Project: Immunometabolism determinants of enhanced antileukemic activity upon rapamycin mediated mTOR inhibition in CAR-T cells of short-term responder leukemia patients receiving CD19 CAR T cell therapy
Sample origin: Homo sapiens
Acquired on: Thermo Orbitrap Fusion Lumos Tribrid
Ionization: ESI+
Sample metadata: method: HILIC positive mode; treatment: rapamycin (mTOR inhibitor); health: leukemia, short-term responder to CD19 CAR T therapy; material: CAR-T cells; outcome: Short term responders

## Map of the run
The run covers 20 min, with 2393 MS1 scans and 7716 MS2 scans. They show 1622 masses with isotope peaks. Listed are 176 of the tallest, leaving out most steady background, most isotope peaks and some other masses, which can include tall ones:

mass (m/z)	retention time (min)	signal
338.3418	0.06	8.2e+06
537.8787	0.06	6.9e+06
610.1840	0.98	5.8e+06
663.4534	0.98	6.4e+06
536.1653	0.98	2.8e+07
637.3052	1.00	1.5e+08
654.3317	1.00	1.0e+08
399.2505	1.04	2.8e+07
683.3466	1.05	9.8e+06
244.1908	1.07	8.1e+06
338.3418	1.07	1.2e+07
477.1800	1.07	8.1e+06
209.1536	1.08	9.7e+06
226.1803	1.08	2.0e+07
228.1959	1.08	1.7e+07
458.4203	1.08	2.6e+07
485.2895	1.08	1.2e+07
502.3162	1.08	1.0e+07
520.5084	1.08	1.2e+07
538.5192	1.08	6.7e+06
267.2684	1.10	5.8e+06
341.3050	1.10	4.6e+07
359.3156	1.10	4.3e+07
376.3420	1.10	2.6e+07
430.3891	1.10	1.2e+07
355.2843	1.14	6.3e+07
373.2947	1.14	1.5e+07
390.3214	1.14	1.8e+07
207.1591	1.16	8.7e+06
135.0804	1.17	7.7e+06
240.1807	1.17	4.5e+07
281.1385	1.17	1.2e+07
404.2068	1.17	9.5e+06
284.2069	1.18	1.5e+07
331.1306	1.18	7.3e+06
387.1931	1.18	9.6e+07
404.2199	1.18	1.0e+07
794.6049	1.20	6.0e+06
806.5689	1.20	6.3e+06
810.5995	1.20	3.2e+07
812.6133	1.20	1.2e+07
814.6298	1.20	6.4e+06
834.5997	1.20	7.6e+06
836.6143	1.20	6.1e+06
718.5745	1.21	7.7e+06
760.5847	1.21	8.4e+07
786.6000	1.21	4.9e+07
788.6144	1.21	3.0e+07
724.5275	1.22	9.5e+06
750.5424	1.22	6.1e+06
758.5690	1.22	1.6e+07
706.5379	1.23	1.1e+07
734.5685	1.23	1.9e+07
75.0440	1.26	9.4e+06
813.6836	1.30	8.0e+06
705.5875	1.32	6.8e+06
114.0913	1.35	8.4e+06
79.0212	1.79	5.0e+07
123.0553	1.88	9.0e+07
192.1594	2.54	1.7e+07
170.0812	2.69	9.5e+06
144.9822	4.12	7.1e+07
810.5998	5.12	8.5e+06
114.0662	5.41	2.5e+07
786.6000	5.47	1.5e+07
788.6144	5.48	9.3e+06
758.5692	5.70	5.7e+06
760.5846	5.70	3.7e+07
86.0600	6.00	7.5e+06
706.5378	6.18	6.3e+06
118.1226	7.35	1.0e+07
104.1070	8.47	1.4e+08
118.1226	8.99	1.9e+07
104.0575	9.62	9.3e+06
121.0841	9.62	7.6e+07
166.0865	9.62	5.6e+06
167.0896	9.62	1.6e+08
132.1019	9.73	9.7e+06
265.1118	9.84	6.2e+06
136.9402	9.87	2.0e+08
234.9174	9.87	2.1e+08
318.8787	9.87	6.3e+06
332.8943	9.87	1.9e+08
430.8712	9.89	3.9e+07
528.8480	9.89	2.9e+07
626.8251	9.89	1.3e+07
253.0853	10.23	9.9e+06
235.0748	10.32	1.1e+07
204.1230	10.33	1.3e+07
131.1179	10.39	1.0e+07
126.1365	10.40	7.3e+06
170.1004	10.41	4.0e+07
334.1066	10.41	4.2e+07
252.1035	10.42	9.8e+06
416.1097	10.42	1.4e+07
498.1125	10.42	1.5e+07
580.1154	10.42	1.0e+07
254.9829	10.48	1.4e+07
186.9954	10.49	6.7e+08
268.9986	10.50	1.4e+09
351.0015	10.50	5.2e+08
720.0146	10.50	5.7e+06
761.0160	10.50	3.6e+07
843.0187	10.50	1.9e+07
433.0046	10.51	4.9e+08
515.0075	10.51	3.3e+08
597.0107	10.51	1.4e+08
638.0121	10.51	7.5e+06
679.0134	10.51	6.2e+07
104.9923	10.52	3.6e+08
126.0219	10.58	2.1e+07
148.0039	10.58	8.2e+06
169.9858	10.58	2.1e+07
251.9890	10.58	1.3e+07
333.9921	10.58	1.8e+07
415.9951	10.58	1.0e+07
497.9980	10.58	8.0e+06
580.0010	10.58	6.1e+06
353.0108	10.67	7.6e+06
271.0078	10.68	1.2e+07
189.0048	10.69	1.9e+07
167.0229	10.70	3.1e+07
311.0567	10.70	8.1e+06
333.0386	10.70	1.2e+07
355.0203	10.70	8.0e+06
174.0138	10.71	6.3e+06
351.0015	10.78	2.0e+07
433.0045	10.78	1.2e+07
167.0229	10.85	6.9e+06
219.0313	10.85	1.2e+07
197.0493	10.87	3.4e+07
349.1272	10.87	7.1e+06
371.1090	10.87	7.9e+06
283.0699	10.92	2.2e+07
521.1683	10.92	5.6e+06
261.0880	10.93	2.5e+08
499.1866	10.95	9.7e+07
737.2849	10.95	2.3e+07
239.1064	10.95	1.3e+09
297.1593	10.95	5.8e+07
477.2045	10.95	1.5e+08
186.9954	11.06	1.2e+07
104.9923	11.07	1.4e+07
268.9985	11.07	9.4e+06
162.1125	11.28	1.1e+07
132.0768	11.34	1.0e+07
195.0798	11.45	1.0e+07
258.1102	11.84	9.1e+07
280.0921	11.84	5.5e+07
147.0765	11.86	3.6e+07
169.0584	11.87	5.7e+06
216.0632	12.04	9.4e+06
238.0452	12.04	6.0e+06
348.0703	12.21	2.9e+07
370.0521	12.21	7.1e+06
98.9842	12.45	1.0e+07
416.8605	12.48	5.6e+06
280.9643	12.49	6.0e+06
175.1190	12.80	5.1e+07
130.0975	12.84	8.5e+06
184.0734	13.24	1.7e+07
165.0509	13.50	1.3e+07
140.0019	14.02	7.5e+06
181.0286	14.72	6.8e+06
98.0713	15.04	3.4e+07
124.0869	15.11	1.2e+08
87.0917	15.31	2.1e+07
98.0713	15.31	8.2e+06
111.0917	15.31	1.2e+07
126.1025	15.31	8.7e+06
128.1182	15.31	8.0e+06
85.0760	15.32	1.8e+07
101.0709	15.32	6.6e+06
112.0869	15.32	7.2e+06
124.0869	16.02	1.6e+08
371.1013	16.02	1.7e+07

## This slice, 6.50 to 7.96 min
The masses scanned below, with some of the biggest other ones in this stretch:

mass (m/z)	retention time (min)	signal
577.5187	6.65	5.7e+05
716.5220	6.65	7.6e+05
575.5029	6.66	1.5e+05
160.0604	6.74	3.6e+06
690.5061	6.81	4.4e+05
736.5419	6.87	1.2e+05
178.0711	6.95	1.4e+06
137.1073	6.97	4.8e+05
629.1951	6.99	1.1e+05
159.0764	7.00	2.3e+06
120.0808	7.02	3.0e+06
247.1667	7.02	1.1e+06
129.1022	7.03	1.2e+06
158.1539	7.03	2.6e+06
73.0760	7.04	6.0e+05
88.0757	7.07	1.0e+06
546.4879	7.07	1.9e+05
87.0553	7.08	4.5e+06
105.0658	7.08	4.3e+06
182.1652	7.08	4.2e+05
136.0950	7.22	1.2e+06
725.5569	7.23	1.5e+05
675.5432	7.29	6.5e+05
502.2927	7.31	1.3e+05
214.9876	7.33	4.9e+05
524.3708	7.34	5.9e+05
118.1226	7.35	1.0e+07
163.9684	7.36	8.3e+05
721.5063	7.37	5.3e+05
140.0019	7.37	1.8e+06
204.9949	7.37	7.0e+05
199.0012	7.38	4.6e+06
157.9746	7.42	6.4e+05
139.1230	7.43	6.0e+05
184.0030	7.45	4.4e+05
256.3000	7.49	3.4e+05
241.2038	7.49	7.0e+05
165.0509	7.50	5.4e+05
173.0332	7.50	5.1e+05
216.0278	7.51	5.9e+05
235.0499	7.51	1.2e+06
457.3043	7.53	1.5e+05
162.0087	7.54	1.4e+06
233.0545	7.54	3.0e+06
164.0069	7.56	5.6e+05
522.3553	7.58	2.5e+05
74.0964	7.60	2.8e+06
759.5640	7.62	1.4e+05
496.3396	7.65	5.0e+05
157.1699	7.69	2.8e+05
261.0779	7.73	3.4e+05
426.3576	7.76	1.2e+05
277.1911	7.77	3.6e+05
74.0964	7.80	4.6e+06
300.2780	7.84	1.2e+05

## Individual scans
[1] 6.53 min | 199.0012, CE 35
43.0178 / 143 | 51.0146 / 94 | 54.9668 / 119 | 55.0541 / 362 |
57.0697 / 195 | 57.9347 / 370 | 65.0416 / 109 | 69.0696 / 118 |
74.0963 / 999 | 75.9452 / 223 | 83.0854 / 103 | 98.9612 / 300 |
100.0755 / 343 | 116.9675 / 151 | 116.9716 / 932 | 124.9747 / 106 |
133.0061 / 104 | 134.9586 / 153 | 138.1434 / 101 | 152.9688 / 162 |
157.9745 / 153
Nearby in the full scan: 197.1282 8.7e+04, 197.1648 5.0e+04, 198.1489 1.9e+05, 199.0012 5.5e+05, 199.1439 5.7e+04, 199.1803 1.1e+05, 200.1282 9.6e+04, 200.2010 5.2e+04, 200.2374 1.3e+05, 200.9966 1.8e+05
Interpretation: Probably not a sample metabolite as such: nickel adduct ion, NiC6H9N2O2+. This scan alone may not settle the call.

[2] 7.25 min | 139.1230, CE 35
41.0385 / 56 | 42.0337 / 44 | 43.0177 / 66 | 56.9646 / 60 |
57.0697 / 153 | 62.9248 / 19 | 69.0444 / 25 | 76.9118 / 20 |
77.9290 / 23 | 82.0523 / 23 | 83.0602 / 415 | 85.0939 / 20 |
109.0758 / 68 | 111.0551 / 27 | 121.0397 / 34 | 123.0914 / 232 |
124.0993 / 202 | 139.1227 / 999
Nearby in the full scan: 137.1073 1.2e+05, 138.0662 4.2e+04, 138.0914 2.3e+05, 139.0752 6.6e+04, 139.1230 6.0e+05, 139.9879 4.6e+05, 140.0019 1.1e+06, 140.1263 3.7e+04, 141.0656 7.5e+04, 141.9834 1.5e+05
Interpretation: Ion formula C8H15N2+; adduct and structure open.
Peaks:
- 41.0385 = C3H5+ (C5H10N2 lost)
- 42.0337 = C2H4N+ (C6H11N lost)
- 57.0697 = C4H9+ (C4H6N2 lost)
- 69.0444 = C3H5N2+ (C5H10 lost)
- 83.0602 = C4H7N2+ (C4H8 lost)
- 109.0758 = C6H9N2+ (C2H6 lost)
- 123.0914 = C7H11N2+ (CH4 lost)
- 139.1227 = C8H15N2+ (precursor)
Candidates, with the chance of each:
- 5-tert-butyl-2-methyl-1H-imidazole, Cc1ncc(C(C)(C)C)[nH]1 as [M+H]+ (0.05)
- C4mim, CCCCn1cc[n+](C)c1 as [M]+ (0.04)
- 2-tert-butyl-1,4-dihydropyrazine, CC(C)(C)C1=CNC=CN1 as [M+H]+ (0.03)
- other (0.88)

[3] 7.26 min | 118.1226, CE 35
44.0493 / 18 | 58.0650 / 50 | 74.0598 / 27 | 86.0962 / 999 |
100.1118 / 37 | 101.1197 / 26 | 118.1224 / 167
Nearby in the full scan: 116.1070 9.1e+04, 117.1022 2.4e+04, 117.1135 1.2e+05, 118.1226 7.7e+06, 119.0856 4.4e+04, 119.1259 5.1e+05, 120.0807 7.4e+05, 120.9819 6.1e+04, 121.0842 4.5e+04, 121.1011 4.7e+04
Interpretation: Ion formula C6H16NO+; adduct and structure open.
Peaks:
- 58.0650 = C3H8N+ (C3H8O lost)
- 86.0962 = C5H12N+ (CH4O lost)
- 118.1224 = C6H16NO+ (precursor)

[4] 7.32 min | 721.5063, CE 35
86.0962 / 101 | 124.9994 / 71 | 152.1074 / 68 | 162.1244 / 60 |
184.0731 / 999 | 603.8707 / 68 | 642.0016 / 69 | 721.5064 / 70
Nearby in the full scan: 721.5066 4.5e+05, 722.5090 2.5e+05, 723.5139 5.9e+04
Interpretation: Fragments with one fitting formula: 86.0962 C5H12N+. Ranked ion formulas (unconfirmed): C44H70N2O4P+ 0.13.

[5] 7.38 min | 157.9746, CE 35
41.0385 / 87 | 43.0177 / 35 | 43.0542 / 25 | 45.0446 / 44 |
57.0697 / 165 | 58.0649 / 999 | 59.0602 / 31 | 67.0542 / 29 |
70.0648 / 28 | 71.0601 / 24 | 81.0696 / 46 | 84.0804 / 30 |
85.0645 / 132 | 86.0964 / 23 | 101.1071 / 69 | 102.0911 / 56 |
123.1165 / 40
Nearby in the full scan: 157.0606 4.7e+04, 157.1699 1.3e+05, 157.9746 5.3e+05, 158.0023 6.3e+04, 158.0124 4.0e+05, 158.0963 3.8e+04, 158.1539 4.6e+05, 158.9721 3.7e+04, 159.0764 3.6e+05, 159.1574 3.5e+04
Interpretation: Unassigned. The spectrum may be mixed.

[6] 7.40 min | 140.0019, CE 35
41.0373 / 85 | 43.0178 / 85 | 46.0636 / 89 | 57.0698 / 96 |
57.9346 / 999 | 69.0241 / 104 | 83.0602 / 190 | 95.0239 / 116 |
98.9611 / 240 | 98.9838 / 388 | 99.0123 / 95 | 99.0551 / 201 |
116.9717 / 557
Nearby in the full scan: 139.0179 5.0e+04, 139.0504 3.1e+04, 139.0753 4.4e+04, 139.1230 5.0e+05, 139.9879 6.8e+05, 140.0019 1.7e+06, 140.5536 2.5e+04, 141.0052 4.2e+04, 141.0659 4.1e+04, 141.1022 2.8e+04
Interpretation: Reads as inorganic or metal-containing ion.

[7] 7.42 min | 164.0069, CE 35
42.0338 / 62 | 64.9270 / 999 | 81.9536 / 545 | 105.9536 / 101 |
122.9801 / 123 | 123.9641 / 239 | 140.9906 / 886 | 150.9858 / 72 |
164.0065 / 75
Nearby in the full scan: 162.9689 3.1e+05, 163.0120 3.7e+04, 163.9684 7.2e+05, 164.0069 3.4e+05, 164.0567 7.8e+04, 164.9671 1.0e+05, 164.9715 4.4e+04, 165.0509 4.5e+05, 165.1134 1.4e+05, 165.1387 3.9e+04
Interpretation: Reads as inorganic or metal-containing ion. The spectrum may be mixed.

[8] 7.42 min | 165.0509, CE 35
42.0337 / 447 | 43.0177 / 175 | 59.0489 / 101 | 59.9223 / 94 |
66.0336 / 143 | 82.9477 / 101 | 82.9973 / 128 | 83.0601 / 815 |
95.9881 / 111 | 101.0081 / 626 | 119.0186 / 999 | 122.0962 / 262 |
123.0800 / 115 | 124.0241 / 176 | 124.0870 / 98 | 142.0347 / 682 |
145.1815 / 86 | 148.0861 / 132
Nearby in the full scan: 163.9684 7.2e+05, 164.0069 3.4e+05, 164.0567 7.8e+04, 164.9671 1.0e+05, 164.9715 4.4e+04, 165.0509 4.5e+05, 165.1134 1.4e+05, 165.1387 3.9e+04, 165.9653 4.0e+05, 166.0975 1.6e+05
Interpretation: Fragments with one fitting formula: 59.0489 C3H7O+, 43.0177 C2H3O+.

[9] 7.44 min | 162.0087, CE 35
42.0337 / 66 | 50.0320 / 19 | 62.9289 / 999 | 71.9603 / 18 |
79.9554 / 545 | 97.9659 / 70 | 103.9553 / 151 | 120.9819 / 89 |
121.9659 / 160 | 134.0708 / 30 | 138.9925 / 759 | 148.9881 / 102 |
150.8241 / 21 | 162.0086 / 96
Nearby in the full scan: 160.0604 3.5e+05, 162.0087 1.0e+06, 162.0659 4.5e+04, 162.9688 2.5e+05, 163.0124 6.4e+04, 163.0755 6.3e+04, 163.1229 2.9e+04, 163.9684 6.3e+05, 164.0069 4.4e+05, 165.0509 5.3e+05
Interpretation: Reads as inorganic or metal-containing ion.

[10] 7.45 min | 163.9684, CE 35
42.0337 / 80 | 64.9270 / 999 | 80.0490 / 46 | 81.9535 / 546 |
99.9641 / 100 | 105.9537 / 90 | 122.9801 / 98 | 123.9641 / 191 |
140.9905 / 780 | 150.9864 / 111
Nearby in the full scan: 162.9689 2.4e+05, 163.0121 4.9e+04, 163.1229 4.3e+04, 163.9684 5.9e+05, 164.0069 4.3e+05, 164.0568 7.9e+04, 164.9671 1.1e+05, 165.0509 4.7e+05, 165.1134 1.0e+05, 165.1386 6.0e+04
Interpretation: Reads as inorganic or metal-containing ion.

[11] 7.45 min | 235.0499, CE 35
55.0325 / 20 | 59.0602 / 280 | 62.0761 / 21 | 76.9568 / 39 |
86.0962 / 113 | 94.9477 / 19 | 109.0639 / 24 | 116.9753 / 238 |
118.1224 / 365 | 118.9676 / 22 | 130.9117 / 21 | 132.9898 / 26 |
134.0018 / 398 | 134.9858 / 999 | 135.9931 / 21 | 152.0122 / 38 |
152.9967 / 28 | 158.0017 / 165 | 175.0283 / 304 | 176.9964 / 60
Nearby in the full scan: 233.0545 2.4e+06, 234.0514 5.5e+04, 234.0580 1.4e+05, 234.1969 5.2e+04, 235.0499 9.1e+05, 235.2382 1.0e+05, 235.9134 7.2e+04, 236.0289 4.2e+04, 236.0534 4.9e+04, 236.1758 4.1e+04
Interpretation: Mass differences fit C2H4O2 to 175.0283. Fragments with one fitting formula: 59.0602 C2H7N2+.

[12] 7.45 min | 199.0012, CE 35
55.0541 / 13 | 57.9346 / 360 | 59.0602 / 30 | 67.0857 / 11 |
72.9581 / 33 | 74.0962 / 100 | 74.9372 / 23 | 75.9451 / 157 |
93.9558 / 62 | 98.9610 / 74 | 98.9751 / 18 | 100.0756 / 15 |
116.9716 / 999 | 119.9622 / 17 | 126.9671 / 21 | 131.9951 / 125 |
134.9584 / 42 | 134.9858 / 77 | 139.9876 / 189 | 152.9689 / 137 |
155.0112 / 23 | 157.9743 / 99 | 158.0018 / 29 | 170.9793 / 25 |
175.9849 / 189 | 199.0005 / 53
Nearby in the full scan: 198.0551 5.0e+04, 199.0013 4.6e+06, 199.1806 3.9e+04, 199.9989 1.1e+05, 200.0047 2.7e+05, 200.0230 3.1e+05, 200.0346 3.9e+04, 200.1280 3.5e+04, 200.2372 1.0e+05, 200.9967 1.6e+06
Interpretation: Reads as inorganic or metal-containing ion.

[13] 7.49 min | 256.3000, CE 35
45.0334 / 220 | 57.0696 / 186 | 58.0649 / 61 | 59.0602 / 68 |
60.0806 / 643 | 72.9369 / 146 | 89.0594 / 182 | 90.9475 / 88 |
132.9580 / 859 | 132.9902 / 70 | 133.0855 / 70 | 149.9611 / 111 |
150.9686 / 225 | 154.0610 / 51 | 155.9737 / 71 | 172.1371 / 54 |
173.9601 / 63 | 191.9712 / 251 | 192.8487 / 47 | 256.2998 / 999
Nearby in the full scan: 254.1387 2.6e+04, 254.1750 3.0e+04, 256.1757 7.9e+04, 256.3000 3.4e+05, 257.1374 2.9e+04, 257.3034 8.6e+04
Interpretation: Ion formula C17H38N+; adduct and structure open. Much of the strong signal is not assigned to this ion.

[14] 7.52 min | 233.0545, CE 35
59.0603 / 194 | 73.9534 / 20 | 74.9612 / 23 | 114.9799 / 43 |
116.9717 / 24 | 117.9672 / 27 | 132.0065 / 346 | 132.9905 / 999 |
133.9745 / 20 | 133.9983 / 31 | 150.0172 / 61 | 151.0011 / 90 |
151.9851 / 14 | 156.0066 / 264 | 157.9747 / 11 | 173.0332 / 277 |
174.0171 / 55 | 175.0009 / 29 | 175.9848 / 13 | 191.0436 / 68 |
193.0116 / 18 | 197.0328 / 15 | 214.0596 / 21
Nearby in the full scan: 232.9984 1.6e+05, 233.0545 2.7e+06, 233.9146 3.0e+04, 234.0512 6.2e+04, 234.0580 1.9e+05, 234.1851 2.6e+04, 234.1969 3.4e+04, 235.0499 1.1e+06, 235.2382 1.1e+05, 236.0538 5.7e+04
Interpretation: Mass differences fit C2H4O2 to 173.0332. Fragments with one fitting formula: 59.0603 C2H7N2+.

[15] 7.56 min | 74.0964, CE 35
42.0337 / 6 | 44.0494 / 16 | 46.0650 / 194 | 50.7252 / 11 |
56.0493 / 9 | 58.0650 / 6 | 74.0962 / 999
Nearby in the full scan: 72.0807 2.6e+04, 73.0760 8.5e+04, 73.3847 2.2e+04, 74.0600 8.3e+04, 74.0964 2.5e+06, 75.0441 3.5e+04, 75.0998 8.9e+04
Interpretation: Ion formula C4H12N+; adduct and structure open. Likely class: Organonitrogen compounds. Possibly formed in the source.
Peaks:
- 44.0494 = C2H6N+ (C2H6 lost)
- 46.0650 = C2H8N+ (C2H4 lost)
- 74.0962 = C4H12N+ (precursor)

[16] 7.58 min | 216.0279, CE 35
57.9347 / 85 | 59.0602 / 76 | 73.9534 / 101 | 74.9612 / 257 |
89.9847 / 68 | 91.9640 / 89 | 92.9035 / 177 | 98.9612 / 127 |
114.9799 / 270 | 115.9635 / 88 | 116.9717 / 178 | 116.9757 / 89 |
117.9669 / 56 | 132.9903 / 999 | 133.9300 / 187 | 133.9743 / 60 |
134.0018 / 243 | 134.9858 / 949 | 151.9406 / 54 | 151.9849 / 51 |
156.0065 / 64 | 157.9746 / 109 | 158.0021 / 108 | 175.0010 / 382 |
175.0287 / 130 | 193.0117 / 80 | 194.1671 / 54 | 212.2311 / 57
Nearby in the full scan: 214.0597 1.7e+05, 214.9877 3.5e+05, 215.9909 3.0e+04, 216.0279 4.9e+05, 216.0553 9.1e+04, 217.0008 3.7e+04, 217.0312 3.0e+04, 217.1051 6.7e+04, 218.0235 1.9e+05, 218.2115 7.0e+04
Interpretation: Reads as inorganic or metal-containing ion.

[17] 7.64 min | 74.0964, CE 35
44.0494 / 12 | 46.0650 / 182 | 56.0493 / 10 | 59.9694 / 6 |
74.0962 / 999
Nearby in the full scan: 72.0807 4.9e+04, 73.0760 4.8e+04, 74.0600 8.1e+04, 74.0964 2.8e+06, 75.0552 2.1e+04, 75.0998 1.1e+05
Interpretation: Ion formula C4H12N+; adduct and structure open. Likely class: Organonitrogen compounds. Possibly formed in the source.
Peaks:
- 44.0494 = C2H6N+ (C2H6 lost)
- 46.0650 = C2H8N+ (C2H4 lost)
- 74.0962 = C4H12N+ (precursor)

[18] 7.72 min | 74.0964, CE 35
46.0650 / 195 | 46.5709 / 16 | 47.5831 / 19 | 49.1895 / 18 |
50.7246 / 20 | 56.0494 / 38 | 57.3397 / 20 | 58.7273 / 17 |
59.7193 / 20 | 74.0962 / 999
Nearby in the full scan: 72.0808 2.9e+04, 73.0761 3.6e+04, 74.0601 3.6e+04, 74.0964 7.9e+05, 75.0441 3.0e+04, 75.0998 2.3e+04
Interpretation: Ion formula C4H12N+; adduct and structure open. Likely class: Organonitrogen compounds. Possibly formed in the source.
Peaks:
- 46.0650 = C2H8N+ (C2H4 lost)
- 74.0962 = C4H12N+ (precursor)

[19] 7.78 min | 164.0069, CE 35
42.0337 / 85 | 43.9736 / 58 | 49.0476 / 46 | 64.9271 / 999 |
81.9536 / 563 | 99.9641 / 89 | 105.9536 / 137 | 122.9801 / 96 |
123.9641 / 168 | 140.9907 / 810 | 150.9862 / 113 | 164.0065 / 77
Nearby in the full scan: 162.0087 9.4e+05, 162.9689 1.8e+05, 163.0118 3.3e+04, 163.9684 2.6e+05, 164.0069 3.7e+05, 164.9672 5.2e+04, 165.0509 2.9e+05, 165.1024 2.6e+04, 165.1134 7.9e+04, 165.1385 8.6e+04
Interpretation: Reads as inorganic or metal-containing ion.

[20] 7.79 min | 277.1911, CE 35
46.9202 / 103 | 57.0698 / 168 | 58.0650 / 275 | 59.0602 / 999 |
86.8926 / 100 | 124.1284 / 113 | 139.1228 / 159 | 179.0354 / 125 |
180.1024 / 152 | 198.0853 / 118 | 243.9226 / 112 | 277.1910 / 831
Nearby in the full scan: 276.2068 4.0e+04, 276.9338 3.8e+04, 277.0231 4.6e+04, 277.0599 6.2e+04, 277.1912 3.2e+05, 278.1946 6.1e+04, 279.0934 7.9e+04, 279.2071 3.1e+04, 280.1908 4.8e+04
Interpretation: Tentative composition C16H25N2O2+. This scan alone may not settle the call.
Peaks:
- 57.0698 = C4H9+
- 58.0650 = C3H8N+
- 59.0602 = C2H7N2+
- 139.1228 = C8H15N2+
- 180.1024 = C10H14NO2+ (C6H11N lost)
- 277.1910 = C16H25N2O2+ (precursor)

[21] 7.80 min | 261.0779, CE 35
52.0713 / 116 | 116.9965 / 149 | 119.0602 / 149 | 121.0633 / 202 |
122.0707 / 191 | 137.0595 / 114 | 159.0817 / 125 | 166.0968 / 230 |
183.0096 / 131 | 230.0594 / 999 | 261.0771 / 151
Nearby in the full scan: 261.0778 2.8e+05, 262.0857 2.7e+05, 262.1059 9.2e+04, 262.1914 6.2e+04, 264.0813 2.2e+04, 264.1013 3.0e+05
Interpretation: Fragments with one fitting formula: 137.0595 C8H9O2+, 122.0707 C6H8N3+, 119.0602 C7H7N2+.

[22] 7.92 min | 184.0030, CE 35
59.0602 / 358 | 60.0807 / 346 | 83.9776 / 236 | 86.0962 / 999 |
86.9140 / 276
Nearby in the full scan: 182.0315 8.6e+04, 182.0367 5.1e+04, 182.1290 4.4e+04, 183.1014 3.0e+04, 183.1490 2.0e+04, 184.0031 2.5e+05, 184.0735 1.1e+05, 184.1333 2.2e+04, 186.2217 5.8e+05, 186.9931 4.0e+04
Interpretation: Not annotated.

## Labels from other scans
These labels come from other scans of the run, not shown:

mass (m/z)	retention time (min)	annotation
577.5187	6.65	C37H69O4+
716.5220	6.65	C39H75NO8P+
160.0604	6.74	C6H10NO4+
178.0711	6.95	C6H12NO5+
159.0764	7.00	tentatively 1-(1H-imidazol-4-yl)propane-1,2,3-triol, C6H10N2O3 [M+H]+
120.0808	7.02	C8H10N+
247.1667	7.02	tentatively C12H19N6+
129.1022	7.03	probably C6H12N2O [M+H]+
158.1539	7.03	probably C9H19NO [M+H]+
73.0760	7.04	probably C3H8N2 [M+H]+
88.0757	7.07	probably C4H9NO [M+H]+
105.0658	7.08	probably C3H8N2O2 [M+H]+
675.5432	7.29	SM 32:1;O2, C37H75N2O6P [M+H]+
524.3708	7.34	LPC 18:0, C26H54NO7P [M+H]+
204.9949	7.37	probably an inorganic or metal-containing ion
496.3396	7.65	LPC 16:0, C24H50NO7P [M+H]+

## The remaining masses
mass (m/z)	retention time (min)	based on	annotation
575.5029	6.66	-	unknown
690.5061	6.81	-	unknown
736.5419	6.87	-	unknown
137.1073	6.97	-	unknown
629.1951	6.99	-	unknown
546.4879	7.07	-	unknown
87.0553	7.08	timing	probably [M+H-H2O]+ of the molecule that gives 105.0658 (C3H8N2O2)
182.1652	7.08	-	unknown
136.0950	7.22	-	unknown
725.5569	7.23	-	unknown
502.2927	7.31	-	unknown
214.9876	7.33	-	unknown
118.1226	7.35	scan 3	C6H16NO+
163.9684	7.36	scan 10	probably an inorganic or metal-containing ion
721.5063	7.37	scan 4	unknown
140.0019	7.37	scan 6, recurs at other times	probably an inorganic or metal-containing ion (perhaps background, or a peak's tail)
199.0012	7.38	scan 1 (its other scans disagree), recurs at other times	probably a nickel adduct ion (perhaps background, or a peak's tail)
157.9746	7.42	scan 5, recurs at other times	unknown (perhaps background, or a peak's tail)
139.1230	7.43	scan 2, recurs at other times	C8H15N2+ (perhaps background, or a peak's tail)
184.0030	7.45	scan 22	unknown
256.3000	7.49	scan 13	probably C17H38N+ (the spectrum may be mixed)
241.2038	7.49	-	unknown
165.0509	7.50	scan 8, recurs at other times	unknown (perhaps background, or a peak's tail)
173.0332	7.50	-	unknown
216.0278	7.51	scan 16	probably an inorganic or metal-containing ion
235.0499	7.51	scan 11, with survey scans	probably an isotope peak of 233.0545
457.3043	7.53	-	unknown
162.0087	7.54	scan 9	probably an inorganic or metal-containing ion
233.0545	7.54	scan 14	unknown
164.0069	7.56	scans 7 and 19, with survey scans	probably an isotope peak of 162.0087
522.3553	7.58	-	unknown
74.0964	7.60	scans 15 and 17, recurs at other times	C4H12N+ (perhaps background, or a peak's tail)
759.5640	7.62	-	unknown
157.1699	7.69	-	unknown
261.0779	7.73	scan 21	unknown
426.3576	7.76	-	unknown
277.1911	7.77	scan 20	tentatively C16H25N2O2+
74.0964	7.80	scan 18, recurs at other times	C4H12N+ (perhaps background, or a peak's tail)
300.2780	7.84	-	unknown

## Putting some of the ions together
- At 7.08 min, 2 masses probably come from one molecule, C3H8N2O2: 105.0658 [M+H]+ and 87.0553 [M+H-H2O]+.